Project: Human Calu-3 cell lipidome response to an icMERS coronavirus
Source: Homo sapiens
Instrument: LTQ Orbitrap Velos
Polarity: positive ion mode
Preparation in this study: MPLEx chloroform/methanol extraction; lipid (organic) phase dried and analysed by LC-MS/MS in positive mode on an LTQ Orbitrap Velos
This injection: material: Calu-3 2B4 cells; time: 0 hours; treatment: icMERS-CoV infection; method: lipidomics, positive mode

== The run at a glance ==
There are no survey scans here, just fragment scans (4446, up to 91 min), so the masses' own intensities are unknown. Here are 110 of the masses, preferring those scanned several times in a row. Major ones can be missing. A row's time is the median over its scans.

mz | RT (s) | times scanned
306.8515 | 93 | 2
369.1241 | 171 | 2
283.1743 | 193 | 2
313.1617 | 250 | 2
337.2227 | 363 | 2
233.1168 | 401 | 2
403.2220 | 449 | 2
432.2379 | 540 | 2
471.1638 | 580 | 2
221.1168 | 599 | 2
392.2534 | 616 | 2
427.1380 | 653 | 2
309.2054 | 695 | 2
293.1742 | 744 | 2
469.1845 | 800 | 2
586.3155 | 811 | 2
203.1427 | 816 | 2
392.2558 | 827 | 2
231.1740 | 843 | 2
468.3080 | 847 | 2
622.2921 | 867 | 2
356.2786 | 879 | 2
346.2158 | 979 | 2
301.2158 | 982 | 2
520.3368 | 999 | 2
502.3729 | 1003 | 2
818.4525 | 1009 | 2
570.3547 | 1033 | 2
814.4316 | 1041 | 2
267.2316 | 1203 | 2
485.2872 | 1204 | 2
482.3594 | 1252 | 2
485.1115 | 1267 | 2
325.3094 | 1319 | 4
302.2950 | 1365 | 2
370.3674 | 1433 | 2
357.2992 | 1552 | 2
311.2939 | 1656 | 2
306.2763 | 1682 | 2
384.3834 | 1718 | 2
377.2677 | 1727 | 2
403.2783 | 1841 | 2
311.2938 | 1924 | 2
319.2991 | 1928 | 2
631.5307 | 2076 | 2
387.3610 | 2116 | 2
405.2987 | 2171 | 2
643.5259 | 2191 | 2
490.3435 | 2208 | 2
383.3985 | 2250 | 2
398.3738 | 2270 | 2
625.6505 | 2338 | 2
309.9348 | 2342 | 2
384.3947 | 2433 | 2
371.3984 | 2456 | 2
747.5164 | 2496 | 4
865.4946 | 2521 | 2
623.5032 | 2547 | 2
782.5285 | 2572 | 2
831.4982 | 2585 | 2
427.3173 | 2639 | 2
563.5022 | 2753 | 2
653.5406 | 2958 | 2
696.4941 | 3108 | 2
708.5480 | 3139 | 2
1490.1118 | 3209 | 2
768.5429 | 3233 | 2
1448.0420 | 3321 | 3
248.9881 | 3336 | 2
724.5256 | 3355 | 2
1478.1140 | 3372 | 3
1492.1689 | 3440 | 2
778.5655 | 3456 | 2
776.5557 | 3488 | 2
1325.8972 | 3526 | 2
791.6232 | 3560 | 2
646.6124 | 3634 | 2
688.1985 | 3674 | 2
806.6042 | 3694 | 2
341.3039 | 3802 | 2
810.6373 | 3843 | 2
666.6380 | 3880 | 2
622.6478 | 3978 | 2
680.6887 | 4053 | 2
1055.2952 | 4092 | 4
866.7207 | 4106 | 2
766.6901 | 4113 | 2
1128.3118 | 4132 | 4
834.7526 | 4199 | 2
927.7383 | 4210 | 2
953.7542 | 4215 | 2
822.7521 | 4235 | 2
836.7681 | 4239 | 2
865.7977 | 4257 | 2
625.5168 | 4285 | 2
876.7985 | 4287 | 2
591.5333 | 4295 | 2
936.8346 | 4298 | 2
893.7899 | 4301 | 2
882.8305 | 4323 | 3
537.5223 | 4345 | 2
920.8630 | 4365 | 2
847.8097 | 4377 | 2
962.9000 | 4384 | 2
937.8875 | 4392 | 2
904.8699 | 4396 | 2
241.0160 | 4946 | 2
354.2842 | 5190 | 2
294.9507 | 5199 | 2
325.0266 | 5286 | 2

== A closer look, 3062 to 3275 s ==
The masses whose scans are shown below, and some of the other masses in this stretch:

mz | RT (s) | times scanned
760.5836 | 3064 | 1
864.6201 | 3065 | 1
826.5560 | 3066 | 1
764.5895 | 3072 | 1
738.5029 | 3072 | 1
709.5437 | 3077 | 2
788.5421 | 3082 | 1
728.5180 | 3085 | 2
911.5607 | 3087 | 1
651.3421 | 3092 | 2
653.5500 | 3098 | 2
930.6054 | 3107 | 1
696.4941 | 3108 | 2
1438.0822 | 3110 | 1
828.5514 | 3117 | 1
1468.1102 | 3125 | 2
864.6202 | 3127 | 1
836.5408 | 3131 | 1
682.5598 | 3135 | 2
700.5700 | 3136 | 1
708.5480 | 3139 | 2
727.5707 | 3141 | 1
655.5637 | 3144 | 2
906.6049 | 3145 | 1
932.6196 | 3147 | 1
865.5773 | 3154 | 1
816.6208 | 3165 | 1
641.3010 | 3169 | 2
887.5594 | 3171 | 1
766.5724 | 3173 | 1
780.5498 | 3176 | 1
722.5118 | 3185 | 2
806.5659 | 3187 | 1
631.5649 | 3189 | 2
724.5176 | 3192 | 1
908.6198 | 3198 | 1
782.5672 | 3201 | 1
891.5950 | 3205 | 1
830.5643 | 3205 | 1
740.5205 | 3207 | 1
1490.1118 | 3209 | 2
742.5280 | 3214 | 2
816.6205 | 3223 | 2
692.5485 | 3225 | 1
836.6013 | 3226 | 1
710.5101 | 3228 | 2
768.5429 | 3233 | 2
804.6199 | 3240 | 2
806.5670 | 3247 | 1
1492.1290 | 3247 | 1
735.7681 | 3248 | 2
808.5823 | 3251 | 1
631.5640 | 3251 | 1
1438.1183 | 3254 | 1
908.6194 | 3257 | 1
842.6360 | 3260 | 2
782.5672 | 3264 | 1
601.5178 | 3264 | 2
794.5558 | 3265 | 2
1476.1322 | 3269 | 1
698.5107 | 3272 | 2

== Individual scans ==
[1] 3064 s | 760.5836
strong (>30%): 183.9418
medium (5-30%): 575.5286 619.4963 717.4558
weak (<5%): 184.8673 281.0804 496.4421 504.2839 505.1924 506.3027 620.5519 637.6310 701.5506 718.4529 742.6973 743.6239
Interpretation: Tentative composition C42H83NO8P+. A better scan would help confirm this.

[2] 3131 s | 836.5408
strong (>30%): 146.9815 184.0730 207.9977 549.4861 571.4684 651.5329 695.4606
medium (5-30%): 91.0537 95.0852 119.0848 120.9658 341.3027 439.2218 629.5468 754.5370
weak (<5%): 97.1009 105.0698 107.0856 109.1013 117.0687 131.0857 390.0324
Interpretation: Tentative composition C46H79NO10P+.
Annotated peaks:
m/z 754.5370 C42H77NO8P+ loss of C4H2O2
m/z 695.4606 C39H68O8P+
m/z 629.5468 C41H73O4+
m/z 549.4861 C35H65O4+
m/z 439.2218 C23H36O6P+
m/z 184.0730 C5H15NO4P+
m/z 131.0857 C10H11+
m/z 119.0848 C9H11+
m/z 109.1013 C8H13+
m/z 95.0852 C7H11+
m/z 91.0537 C7H7+

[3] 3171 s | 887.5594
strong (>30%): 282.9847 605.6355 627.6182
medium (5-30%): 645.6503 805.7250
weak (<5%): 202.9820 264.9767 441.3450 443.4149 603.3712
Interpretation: Tentative composition C45H85NaO13P+. A better scan would help confirm this.

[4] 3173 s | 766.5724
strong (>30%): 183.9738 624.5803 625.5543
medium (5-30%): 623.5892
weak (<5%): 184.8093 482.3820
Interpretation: Tentatively the lipid PC 36:3 (C44H82NO8P, [M+H-H2O]+). A better scan would help confirm this.
Annotated peaks:
m/z 625.5543 C42H73O3+
m/z 624.5803 C43H76O2+•

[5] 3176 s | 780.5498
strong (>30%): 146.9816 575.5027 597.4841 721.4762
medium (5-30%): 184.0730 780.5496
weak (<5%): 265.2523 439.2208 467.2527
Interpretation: Likely formula C42H80NO8P ([M+Na]+, ion C42H80NNaO8P+). Class: Glycerophospholipids.
Annotated peaks:
m/z 780.5496 precursor
m/z 721.4762 C39H71NaO8P+ loss of C3H9N
m/z 575.5027 C37H67O4+
m/z 146.9816 C2H5NaO4P+

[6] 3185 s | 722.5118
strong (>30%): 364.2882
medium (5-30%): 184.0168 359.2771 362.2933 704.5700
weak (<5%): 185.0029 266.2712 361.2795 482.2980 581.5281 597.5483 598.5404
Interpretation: Composition C41H73NO7P+; not identified further. Class: Glycerophospholipids. A better scan would help confirm this.

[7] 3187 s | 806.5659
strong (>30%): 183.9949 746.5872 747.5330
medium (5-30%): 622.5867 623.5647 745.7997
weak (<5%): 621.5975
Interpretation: Tentative composition C46H81NO8P+. A better scan would help confirm this.

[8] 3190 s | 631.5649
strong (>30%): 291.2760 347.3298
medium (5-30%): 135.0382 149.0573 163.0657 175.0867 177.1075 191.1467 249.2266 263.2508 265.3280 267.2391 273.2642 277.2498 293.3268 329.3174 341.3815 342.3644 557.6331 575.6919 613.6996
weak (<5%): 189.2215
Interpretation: Tentative composition C41H75O4+.

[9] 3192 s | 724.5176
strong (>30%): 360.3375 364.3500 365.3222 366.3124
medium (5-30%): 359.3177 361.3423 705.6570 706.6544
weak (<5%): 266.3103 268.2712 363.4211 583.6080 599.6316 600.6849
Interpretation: Tentative composition C41H73NO7P+. The selected precursor is its M+2 isotope peak.

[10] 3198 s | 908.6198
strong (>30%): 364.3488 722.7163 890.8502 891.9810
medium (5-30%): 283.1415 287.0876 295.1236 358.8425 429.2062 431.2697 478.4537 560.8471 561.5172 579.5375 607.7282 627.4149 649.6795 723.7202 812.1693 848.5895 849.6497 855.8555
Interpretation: Tentative composition C47H91NO13P+. Some main peaks are unassigned, so the spectrum may be mixed.

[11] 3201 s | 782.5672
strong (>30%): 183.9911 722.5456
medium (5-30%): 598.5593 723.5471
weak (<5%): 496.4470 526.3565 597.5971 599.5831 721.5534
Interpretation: [M+H]+ of PC 36:4, C44H80NO8P. A better scan would help confirm this.
Annotated peaks:
m/z 722.5456 C42H77NO6P+ loss of C2H4O2
m/z 183.9911 C7H5O4P+•

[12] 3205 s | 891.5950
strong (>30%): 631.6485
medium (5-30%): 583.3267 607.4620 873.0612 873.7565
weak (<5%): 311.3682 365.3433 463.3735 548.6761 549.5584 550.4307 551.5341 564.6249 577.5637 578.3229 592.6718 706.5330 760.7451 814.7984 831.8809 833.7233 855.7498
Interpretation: Tentative composition C47H88O13P+. A better scan would help confirm this. Some main peaks are unassigned, so the spectrum may be mixed.

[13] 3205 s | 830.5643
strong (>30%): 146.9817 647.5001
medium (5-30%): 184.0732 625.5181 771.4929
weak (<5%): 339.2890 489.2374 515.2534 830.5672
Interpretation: Likely formula C46H82NO8P ([M+Na]+, ion C46H82NNaO8P+). Class: Glycerophospholipids.
Annotated peaks:
m/z 830.5672 precursor
m/z 771.4929 C43H73NaO8P+ loss of C3H9N
m/z 146.9817 C2H5NaO4P+

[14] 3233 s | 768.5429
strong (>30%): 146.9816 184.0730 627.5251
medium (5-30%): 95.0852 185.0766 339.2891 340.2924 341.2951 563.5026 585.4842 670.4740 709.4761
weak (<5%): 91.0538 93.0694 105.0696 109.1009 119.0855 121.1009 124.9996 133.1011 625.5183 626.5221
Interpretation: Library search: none. No formula scored well. Neutral losses: C2H8NO4P to 627.5251. Low-mass fragments fit 95.0852 C7H11+.

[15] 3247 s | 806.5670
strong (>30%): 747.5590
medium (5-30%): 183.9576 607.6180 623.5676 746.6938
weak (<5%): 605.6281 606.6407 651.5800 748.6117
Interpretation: Tentative composition C46H81NO8P+.

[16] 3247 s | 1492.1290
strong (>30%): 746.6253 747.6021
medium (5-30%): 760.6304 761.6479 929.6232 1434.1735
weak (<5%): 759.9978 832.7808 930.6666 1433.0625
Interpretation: Tentative composition C82H161N2O16P2+. This ion alone may not settle the call. Some main peaks are unassigned, so the spectrum may be mixed.

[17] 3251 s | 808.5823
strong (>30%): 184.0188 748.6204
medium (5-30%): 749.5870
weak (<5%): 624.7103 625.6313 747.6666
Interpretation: Tentative composition C46H83NO8P+. Some main peaks are unassigned, so the spectrum may be mixed.

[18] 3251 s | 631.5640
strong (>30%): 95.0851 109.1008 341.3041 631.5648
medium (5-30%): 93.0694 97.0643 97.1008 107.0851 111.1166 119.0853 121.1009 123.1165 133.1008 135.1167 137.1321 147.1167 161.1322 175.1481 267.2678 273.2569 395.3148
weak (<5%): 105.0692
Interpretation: Likely formula C41H76O5 ([M+H-H2O]+, ion C41H75O4+). Class: Glycerolipids.
Annotated peaks:
m/z 631.5648 precursor
m/z 395.3148 C24H43O4+
m/z 341.3041 C21H41O3+
m/z 273.2569 C20H33+
m/z 267.2678 C18H35O+
m/z 175.1481 C13H19+
m/z 161.1322 C12H17+
m/z 147.1167 C11H15+
m/z 137.1321 C10H17+
m/z 135.1167 C10H15+
m/z 133.1008 C10H13+
m/z 123.1165 C9H15+
m/z 121.1009 C9H13+
m/z 119.0853 C9H11+
m/z 111.1166 C8H15+
m/z 109.1008 C8H13+
m/z 107.0851 C8H11+
m/z 97.1008 C7H13+
m/z 97.0643 C6H9O+
m/z 95.0851 C7H11+
m/z 93.0694 C7H9+

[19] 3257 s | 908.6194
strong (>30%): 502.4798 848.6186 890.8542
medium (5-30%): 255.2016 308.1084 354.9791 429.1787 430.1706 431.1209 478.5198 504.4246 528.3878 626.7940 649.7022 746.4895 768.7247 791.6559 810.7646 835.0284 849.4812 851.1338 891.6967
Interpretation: Tentative composition C47H91NO13P+.

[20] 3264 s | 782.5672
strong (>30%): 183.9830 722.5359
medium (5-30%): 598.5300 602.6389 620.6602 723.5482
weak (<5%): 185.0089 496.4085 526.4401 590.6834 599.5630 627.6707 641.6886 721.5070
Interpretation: Tentative composition C44H81NO8P+. A better scan would help confirm this. Some main peaks are unassigned, so the spectrum may be mixed.

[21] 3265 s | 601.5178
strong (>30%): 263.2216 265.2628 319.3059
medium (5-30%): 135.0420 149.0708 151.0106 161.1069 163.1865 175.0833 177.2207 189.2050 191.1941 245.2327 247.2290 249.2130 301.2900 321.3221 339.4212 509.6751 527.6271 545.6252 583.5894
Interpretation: Tentative composition C39H69O4+.

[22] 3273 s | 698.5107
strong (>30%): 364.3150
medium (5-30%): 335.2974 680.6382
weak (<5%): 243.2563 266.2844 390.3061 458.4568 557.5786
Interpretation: Composition C39H73NO7P+; not identified further. A better scan would help confirm this.

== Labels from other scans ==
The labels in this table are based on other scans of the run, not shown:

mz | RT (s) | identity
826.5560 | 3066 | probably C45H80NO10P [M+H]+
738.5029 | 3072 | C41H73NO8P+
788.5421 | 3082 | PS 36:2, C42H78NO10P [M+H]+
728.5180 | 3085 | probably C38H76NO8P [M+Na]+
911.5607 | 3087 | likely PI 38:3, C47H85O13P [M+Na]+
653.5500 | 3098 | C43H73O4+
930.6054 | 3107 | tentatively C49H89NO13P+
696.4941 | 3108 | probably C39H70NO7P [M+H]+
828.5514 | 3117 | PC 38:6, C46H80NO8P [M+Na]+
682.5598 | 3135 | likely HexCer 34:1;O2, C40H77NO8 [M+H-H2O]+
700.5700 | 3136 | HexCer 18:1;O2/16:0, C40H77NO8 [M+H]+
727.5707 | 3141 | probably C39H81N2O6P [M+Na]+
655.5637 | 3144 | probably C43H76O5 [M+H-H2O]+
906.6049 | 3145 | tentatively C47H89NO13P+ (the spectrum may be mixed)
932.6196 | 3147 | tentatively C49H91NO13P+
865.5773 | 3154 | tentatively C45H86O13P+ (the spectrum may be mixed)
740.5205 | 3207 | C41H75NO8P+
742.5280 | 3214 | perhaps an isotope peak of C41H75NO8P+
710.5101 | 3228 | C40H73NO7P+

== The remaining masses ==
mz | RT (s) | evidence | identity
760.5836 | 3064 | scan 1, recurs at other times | tentatively C42H83NO8P+ (perhaps background, or a peak's tail)
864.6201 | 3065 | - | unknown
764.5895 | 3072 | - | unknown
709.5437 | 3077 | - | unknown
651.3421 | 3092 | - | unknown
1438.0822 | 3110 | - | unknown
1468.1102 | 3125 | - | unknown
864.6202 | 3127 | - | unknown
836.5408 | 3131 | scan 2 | tentatively C46H79NO10P+
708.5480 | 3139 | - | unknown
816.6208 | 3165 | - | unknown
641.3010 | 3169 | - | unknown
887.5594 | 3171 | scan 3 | tentatively C45H85NaO13P+
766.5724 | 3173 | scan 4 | tentatively PC 36:3, C44H82NO8P [M+H-H2O]+
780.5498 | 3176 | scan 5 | probably C42H80NO8P [M+Na]+
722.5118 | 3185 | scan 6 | probably C41H73NO7P+
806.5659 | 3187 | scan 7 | tentatively C46H81NO8P+
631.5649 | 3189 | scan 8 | tentatively C41H75O4+
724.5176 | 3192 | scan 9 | perhaps an isotope peak of C41H73NO7P+
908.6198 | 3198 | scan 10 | tentatively C47H91NO13P+ (the spectrum may be mixed)
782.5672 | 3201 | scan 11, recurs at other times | likely PC 36:4, C44H80NO8P [M+H]+ (perhaps background, or a peak's tail)
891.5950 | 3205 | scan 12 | tentatively C47H88O13P+ (the spectrum may be mixed)
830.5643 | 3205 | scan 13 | probably C46H82NO8P [M+Na]+
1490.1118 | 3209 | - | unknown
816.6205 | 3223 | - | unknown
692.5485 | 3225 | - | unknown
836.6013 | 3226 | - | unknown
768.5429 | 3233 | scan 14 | unknown
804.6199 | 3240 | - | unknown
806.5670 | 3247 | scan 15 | tentatively C46H81NO8P+
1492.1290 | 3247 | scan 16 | tentatively C82H161N2O16P2+ (the spectrum may be mixed)
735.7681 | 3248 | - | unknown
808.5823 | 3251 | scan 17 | tentatively C46H83NO8P+ (the spectrum may be mixed)
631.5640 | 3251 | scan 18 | probably C41H76O5 [M+H-H2O]+
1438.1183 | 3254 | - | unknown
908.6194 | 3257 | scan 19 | tentatively C47H91NO13P+
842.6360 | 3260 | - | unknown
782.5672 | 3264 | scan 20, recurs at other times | tentatively C44H81NO8P+ (the spectrum may be mixed) (perhaps background, or a peak's tail)
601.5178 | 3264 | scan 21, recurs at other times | tentatively C39H69O4+ (perhaps background, or a peak's tail)
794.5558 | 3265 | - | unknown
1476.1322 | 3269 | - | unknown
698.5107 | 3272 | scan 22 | probably C39H73NO7P+